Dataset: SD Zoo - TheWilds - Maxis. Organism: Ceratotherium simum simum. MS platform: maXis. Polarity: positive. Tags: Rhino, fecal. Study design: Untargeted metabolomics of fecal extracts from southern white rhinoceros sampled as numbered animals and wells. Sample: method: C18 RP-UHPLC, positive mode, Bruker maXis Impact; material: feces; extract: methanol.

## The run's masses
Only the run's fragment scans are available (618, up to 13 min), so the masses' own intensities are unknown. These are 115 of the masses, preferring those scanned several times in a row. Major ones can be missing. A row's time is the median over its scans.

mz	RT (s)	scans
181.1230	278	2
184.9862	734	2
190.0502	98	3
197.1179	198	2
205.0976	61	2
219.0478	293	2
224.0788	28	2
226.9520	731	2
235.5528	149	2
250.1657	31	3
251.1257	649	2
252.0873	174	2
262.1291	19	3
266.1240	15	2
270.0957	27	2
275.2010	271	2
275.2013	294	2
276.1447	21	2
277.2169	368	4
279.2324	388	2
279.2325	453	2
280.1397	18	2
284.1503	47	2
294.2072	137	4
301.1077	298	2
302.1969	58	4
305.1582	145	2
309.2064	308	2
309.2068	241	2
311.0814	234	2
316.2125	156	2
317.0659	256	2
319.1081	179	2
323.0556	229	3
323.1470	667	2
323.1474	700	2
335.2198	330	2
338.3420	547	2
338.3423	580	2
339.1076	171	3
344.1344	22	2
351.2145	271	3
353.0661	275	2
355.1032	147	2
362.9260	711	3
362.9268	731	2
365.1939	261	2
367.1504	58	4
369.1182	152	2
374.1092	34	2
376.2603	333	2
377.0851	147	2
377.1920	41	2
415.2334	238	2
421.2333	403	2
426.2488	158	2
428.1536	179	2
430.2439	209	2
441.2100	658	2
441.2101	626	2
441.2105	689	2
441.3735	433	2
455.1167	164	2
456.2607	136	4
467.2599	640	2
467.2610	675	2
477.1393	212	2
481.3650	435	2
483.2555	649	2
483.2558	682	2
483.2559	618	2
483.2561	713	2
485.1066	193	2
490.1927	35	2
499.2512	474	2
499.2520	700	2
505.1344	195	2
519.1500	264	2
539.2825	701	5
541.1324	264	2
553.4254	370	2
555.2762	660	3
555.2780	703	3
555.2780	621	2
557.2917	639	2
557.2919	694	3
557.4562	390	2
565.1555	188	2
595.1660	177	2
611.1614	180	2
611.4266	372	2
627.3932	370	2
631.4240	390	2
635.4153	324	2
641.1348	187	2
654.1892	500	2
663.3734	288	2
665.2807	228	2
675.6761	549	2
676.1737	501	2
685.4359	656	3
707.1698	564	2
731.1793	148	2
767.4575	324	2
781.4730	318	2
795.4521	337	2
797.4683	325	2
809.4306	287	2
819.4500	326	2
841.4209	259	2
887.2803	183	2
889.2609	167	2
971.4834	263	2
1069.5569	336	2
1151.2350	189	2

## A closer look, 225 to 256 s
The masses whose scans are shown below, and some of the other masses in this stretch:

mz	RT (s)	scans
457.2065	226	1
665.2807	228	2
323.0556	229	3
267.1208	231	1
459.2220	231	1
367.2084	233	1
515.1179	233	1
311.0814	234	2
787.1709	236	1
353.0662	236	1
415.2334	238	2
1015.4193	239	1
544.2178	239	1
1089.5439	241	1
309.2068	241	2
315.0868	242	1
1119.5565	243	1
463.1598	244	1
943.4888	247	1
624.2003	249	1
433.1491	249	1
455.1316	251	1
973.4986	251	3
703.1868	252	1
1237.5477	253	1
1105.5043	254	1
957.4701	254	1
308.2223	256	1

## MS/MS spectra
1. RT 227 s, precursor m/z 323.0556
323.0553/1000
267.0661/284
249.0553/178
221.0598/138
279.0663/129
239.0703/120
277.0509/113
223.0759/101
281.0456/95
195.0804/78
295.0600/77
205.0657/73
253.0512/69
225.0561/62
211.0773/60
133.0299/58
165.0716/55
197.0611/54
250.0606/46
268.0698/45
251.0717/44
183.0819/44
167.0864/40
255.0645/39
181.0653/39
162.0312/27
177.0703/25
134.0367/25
C18H11O6+; most likely C18H10O6 as [M+H]+. No structure assigned. Confidence 0.99.
Assigned peaks:
  133.0299 = C8H5O2+
  177.0703 = C14H9+
  205.0657 = C15H9O+
  223.0759 = C15H11O2+
  225.0561 = C14H9O3+
  249.0553 = C16H9O3+
  251.0717 = C16H11O3+
  253.0512 = C15H9O4+
  267.0661 = C16H11O4+
  277.0509 = C17H9O4+
  279.0663 = C17H11O4+
  281.0456 = C16H9O5+
  323.0553 = precursor

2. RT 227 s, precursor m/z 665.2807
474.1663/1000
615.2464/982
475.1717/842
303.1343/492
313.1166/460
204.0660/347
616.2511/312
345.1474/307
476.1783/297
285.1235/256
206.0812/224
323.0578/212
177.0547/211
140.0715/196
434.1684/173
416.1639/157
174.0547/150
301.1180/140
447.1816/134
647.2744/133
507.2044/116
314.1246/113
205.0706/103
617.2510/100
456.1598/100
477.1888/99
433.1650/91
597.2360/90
C34H41N4O10+; most likely C34H40N4O10 as [M+H]+. No structure assigned. Confidence 0.92. Class: Tetrapyrroles and derivatives.
Assigned peaks:
  140.0715 = C7H10NO2+
  174.0547 = C8H6N4O+•
  177.0547 = C8H7N3O2+•
  204.0660 = C11H10NO3+
  206.0812 = C9H10N4O2+•
  285.1235 = C13H19NO6+•
  301.1180 = C13H19NO7+•
  303.1343 = C16H19N2O4+
  313.1166 = C12H17N4O6+
  314.1246 = C14H20NO7+
  345.1474 = C18H21N2O5+
  416.1639 = C24H22N3O4+
  434.1684 = C16H26N4O10+•
  474.1663 = C23H26N2O9+•
  475.1717 = C23H27N2O9+
  477.1888 = C23H29N2O9+
  507.2044 = C29H31O8+
  597.2360 = C33H33N4O7+
  615.2464 = C33H35N4O8+
  647.2744 = C34H39N4O9+

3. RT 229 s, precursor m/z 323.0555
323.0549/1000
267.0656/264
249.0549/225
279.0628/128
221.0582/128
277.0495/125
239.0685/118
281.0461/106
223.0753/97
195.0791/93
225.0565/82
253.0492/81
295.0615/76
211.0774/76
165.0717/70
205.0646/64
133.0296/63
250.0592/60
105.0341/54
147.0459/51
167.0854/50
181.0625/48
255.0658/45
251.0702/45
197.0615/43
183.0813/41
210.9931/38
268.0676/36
Losses from the precursor: CO to 295.0615, C2H2O to 281.0461. Small ions: 165.0717 C13H9+.

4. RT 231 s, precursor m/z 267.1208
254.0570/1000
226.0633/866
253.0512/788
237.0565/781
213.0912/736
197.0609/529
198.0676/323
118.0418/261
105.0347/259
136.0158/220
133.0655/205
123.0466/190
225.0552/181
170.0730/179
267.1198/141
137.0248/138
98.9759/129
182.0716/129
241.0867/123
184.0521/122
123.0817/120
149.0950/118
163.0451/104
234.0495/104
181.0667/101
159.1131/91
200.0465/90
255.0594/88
Losses from the precursor: 3 H2O to 213.0912. Small ions: 123.0817 C8H11O+.

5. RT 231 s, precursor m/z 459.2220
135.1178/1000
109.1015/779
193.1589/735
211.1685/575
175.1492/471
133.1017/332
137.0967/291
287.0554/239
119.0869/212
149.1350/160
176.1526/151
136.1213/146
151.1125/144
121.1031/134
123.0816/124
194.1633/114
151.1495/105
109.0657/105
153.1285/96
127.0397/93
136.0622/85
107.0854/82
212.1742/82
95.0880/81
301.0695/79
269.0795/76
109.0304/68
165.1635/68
[M+H]+ of C22H34O10; a weak lead is CC1=CC(=O)CC(C)(C)C1CCC(C)OC1OC(COC(=O)CC(=O)O)C(O)C(O)C1O or something close to it. Confidence 0.66. Class: Fatty Acyls.
Assigned peaks:
  107.0854 = C8H11+
  109.0657 = C7H9O+
  109.1015 = C8H13+
  119.0869 = C9H11+
  123.0816 = C8H11O+
  127.0397 = C6H7O3+
  133.1017 = C10H13+
  135.1178 = C10H15+
  137.0967 = C9H13O+
  151.1125 = C10H15O+
  151.1495 = C11H19+
  153.1285 = C10H17O+
  175.1492 = C13H19+
  193.1589 = C13H21O+

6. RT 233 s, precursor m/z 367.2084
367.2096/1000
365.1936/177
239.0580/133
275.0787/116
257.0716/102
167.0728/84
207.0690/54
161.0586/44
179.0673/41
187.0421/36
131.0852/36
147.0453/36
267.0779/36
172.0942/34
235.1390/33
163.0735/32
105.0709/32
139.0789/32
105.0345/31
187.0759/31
Ion formula probably C18H32NaO6+. A better scan would help confirm this.

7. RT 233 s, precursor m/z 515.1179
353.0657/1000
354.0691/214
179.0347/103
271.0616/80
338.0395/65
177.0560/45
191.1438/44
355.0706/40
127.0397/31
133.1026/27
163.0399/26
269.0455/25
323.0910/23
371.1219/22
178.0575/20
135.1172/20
Ranked ion formulas (unconfirmed): C19H24N4O11P+, score 0.30. Losses from the precursor: C6H10O5 to 353.0657.

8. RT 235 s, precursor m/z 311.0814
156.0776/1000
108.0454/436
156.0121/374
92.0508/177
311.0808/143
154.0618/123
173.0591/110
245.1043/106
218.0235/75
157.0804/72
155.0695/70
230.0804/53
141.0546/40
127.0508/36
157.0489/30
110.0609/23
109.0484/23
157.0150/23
Likely Sulfadimethoxine, COc1cc(NS(=O)(=O)c2ccc(N)cc2)nc(OC)n1 (C12H14N4O4S, [M+H]+). Confidence 0.79.
Assigned peaks:
  92.0508 = C6H6N+ (piece *c1ccc(N)cc1)
  108.0454 = C6H6NO+
  154.0618 = C6H8N3O2+ (piece *Nc1cc(OC)nc(OC)n1)
  156.0121 = C6H6NO2S+ (piece *S(=O)(=O)c1ccc(N)cc1)
  156.0776 = C6H10N3O2+ (piece *Nc1cc(OC)nc(OC)n1)
  173.0591 = C9H7N3O+•
  218.0235 = C6H8N3O4S+ (piece *S(=O)(=O)Nc1cc(OC)nc(OC)n1)
  245.1043 = C12H13N4O2+
  311.0808 = precursor
Possible structures for C12H14N4O4S [M+H]+ (probability):
  Sulfadimethoxine, COc1cc(NS(=O)(=O)c2ccc(N)cc2)nc(OC)n1 (0.79)
  sulphamoprine, COc1cc(OC)nc(NS(=O)(=O)c2ccc(N)cc2)n1 (0.09)
  Sulfadoxine, COc1ncnc(NS(=O)(=O)c2ccc(N)cc2)c1OC (0.05)
  something else (0.07)

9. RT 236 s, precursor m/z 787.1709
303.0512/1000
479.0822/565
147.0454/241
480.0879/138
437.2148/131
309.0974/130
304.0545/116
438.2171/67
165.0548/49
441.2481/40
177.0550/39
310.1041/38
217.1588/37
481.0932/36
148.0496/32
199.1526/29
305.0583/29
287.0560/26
C36H35O20+; most likely C36H34O20 as [M+H]+. No structure assigned. Confidence 0.92. Class: Flavonoids.
Assigned peaks:
  147.0454 = C9H7O2+
  165.0548 = C9H9O3+
  303.0512 = C15H11O7+
  309.0974 = C15H17O7+
  437.2148 = C30H29O3+

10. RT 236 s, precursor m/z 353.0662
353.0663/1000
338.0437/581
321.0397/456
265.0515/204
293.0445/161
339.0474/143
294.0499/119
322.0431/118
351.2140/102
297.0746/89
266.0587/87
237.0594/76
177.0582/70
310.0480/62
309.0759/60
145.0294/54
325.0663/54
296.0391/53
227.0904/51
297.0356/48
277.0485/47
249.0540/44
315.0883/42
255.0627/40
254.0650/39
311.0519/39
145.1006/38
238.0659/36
C19H13O7+; most likely C19H12O7 as [M+H]+. No structure assigned. Confidence 0.76.
Assigned peaks:
  145.0294 = C9H5O2+
  265.0515 = C16H9O4+
  266.0587 = C16H10O4+•
  310.0480 = C17H10O6+•
  338.0437 = C18H10O7+•
  353.0663 = precursor
Possible structures for C19H12O7 [M+H]+ (probability):
  7,8-dihydroxy-6-(7-methoxy-2-oxochromen-8-yl)chromen-2-one, COc1ccc2ccc(=O)oc2c1-c1cc2ccc(=O)oc2c(O)c1O (0.08)
  COc1cc(-c2cc3cc(C(=O)O)oc4cc(=O)cc(o2)c34)ccc1O (0.06)
  something else (0.86)

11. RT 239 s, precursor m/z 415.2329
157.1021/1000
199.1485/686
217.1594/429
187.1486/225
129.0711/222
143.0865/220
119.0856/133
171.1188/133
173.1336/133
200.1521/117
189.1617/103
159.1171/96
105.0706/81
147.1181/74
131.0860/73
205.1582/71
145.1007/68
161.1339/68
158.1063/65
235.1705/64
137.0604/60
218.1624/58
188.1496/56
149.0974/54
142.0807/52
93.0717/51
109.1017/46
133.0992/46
C21H35O8+; most likely C21H34O8 as [M+H]+. No structure assigned. Confidence 0.82.
Assigned peaks:
  105.0706 = C8H9+
  109.1017 = C8H13+
  119.0856 = C9H11+
  129.0711 = C10H9+
  131.0860 = C10H11+
  137.0604 = C8H9O2+
  143.0865 = C11H11+
  147.1181 = C11H15+
  149.0974 = C10H13O+
  157.1021 = C12H13+
  159.1171 = C12H15+
  161.1339 = C12H17+
  171.1188 = C13H15+
  173.1336 = C13H17+
  187.1486 = C14H19+
  199.1485 = C15H19+
  217.1594 = C15H21O+
  235.1705 = C15H23O2+

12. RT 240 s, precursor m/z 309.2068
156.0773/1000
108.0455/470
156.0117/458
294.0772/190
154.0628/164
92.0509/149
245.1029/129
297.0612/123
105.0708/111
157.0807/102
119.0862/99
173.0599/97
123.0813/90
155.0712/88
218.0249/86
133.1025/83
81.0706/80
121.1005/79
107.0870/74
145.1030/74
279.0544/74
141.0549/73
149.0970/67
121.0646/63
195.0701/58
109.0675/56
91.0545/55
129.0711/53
Ion formula probably C18H29O4+. A better scan would help confirm this. Much of the strong signal is not assigned to this ion.

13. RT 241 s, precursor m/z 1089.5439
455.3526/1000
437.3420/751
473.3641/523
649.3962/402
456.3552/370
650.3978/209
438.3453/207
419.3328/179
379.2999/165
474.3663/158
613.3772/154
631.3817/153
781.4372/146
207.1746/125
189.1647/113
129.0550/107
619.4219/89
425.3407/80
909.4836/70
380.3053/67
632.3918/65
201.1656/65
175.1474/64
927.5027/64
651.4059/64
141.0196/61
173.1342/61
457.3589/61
Ion formula probably C53H85O23+. This ion alone may not settle the call. Confidence 0.58.
Assigned peaks:
  129.0550 = C6H9O3+
  141.0196 = C6H5O4+
  173.1342 = C13H17+
  189.1647 = C14H21+
  201.1656 = C15H21+
  207.1746 = C14H23O+
  379.2999 = C27H39O+
  419.3328 = C30H43O+
  437.3420 = C30H45O2+
  455.3526 = C30H47O3+
  473.3641 = C30H49O4+
  613.3772 = C36H53O8+
  619.4219 = C36H59O8+
  649.3962 = C36H57O10+
  927.5027 = C47H75O18+

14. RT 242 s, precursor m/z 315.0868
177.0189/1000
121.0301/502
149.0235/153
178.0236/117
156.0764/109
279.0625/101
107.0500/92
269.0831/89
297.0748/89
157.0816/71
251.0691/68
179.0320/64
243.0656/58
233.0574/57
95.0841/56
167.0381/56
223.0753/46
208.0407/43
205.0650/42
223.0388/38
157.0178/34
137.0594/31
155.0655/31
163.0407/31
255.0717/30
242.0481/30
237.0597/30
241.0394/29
C17H15O6+; most likely C17H14O6 as [M+H]+. No structure assigned. Confidence 0.79.
Assigned peaks:
  107.0500 = C7H7O+
  121.0301 = C7H5O2+
  149.0235 = C8H5O3+
  177.0189 = C9H5O4+
  243.0656 = C14H11O4+
  269.0831 = C16H13O4+

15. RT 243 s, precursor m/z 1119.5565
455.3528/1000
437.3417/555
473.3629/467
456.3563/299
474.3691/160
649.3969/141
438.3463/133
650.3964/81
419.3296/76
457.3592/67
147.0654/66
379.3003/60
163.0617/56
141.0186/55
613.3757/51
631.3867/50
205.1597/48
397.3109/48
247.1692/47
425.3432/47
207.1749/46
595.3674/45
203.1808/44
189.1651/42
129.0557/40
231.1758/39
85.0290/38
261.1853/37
Composition C54H87O24+; not identified further. A better scan would help confirm this.

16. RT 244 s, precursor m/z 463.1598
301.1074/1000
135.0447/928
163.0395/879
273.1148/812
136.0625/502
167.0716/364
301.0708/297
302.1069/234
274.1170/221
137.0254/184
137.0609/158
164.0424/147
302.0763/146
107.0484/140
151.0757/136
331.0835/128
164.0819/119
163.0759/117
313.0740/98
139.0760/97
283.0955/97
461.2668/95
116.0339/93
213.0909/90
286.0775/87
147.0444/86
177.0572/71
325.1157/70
Composition C23H27O10+; not identified further. Confidence 0.98.
Assigned peaks:
  135.0447 = C8H7O2+
  137.0609 = C8H9O2+
  139.0760 = C8H11O2+
  147.0444 = C9H7O2+
  151.0757 = C9H11O2+
  163.0395 = C9H7O3+
  163.0759 = C10H11O2+
  167.0716 = C9H11O3+
  273.1148 = C16H17O4+
  301.1074 = C17H17O5+
  313.0740 = C17H13O6+
  325.1157 = C12H21O10+
  331.0835 = C17H15O7+

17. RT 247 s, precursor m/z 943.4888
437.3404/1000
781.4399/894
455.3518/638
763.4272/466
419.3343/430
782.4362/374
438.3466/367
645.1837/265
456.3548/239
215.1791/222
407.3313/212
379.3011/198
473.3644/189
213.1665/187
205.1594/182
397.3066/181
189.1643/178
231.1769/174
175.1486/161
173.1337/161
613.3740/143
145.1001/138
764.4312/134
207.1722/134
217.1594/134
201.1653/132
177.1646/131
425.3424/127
Composition C47H75O19+; not identified further. Confidence 0.91. Class: Prenol lipids.
Assigned peaks:
  173.1337 = C13H17+
  175.1486 = C13H19+
  177.1646 = C13H21+
  189.1643 = C14H21+
  201.1653 = C15H21+
  205.1594 = C14H21O+
  217.1594 = C15H21O+
  231.1769 = C16H23O+
  379.3011 = C27H39O+
  407.3313 = C29H43O+
  419.3343 = C30H43O+
  425.3424 = C29H45O2+
  473.3644 = C30H49O4+
  763.4272 = C41H63O13+
  781.4399 = C41H65O14+
  782.4362 = C37H66O17+•

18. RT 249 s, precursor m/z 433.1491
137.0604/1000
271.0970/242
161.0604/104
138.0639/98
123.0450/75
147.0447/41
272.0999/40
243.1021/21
[M+H]+ of C22H24O9; probably Medicocarpin, COc1ccc2c(c1)OC1c3ccc(OC4OC(CO)C(O)C(O)C4O)cc3OCC21 or a near isomer. Confidence 0.74. Class: Isoflavonoids.
Assigned peaks:
  123.0450 = C7H7O2+
  137.0604 = C8H9O2+
  147.0447 = C9H7O2+
  161.0604 = C10H9O2+
  271.0970 = C16H15O4+

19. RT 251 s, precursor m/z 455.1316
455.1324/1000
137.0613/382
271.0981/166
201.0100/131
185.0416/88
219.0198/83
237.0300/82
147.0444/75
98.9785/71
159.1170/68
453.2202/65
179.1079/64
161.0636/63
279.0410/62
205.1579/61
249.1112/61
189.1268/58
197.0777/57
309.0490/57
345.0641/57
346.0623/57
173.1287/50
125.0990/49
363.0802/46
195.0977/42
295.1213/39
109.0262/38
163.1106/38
Comes out with scan 18, and together they fit one molecule, C22H24O9, as [M+H]+ there and [M+Na]+ here. So this ion is probably C22H24NaO9+.

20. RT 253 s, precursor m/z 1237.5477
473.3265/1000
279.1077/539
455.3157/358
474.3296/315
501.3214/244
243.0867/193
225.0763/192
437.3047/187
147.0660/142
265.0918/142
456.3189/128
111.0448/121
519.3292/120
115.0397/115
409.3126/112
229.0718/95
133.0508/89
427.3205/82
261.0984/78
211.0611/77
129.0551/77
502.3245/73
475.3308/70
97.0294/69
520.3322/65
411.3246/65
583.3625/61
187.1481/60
C57H89O29+; most likely C57H88O29 as [M+H]+. No structure assigned.

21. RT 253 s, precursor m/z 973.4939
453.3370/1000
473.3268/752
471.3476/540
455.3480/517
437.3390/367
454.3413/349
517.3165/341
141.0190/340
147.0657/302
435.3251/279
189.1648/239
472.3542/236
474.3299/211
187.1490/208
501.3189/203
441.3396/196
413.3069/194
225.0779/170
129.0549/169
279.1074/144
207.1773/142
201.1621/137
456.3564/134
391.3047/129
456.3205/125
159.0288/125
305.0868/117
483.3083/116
C48H75O20+; most likely C48H74O20 as [M+H]+. No structure assigned. What was isolated is the M+2 isotope of that ion. Confidence 0.82.

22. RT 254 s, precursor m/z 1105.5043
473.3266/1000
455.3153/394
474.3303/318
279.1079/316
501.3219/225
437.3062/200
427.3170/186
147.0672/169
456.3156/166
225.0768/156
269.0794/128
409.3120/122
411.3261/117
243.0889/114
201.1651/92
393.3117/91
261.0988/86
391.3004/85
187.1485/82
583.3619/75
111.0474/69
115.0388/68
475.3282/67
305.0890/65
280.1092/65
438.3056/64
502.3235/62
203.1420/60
Ion formula probably C52H81O25+.

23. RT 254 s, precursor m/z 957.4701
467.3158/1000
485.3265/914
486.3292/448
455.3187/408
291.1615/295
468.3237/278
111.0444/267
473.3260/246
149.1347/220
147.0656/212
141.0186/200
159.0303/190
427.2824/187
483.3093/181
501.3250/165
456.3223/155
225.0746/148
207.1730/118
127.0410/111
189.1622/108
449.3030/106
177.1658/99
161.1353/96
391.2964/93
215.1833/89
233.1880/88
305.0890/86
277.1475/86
Ion formula probably C47H73O20+.

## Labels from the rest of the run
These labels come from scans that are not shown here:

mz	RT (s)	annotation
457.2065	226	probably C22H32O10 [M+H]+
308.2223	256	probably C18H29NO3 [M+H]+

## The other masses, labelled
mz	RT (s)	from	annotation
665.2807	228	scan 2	probably C34H40N4O10 [M+H]+
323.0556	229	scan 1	probably C18H10O6 [M+H]+
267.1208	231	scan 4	unknown
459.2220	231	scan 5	tentatively CC1=CC(=O)CC(C)(C)C1CCC(C)OC1OC(COC(=O)CC(=O)O)C(O)C(O)C1O or an isomer, C22H34O10 [M+H]+
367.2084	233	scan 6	tentatively C18H32NaO6+
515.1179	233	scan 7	unknown
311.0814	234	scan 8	likely Sulfadimethoxine, C12H14N4O4S [M+H]+, often an added standard
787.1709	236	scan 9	probably C36H34O20 [M+H]+
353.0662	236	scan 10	probably C19H12O7 [M+H]+
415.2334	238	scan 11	probably C21H34O8 [M+H]+
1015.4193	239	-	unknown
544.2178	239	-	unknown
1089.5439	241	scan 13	tentatively C53H85O23+
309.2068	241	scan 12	tentatively C18H29O4+ (the spectrum may be mixed)
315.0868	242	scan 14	probably C17H14O6 [M+H]+
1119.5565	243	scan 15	probably C54H87O24+
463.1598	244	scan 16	C23H27O10+
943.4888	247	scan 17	C47H75O19+
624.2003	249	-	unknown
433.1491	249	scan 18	likely Medicocarpin or an isomer, C22H24O9 [M+H]+
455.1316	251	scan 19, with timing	probably [M+Na]+ of the molecule that gives 433.1491 (likely Medicocarpin or an isomer)
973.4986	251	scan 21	perhaps an isotope peak of C48H75O20+
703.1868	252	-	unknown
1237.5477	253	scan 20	probably C57H88O29 [M+H]+
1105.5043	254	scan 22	tentatively C52H81O25+
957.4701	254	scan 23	tentatively C47H73O20+

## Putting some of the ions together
- At 249 s, 2 masses probably come from one molecule, likely Medicocarpin or an isomer (C22H24O9): 433.1491 [M+H]+ and 455.1316 [M+Na]+.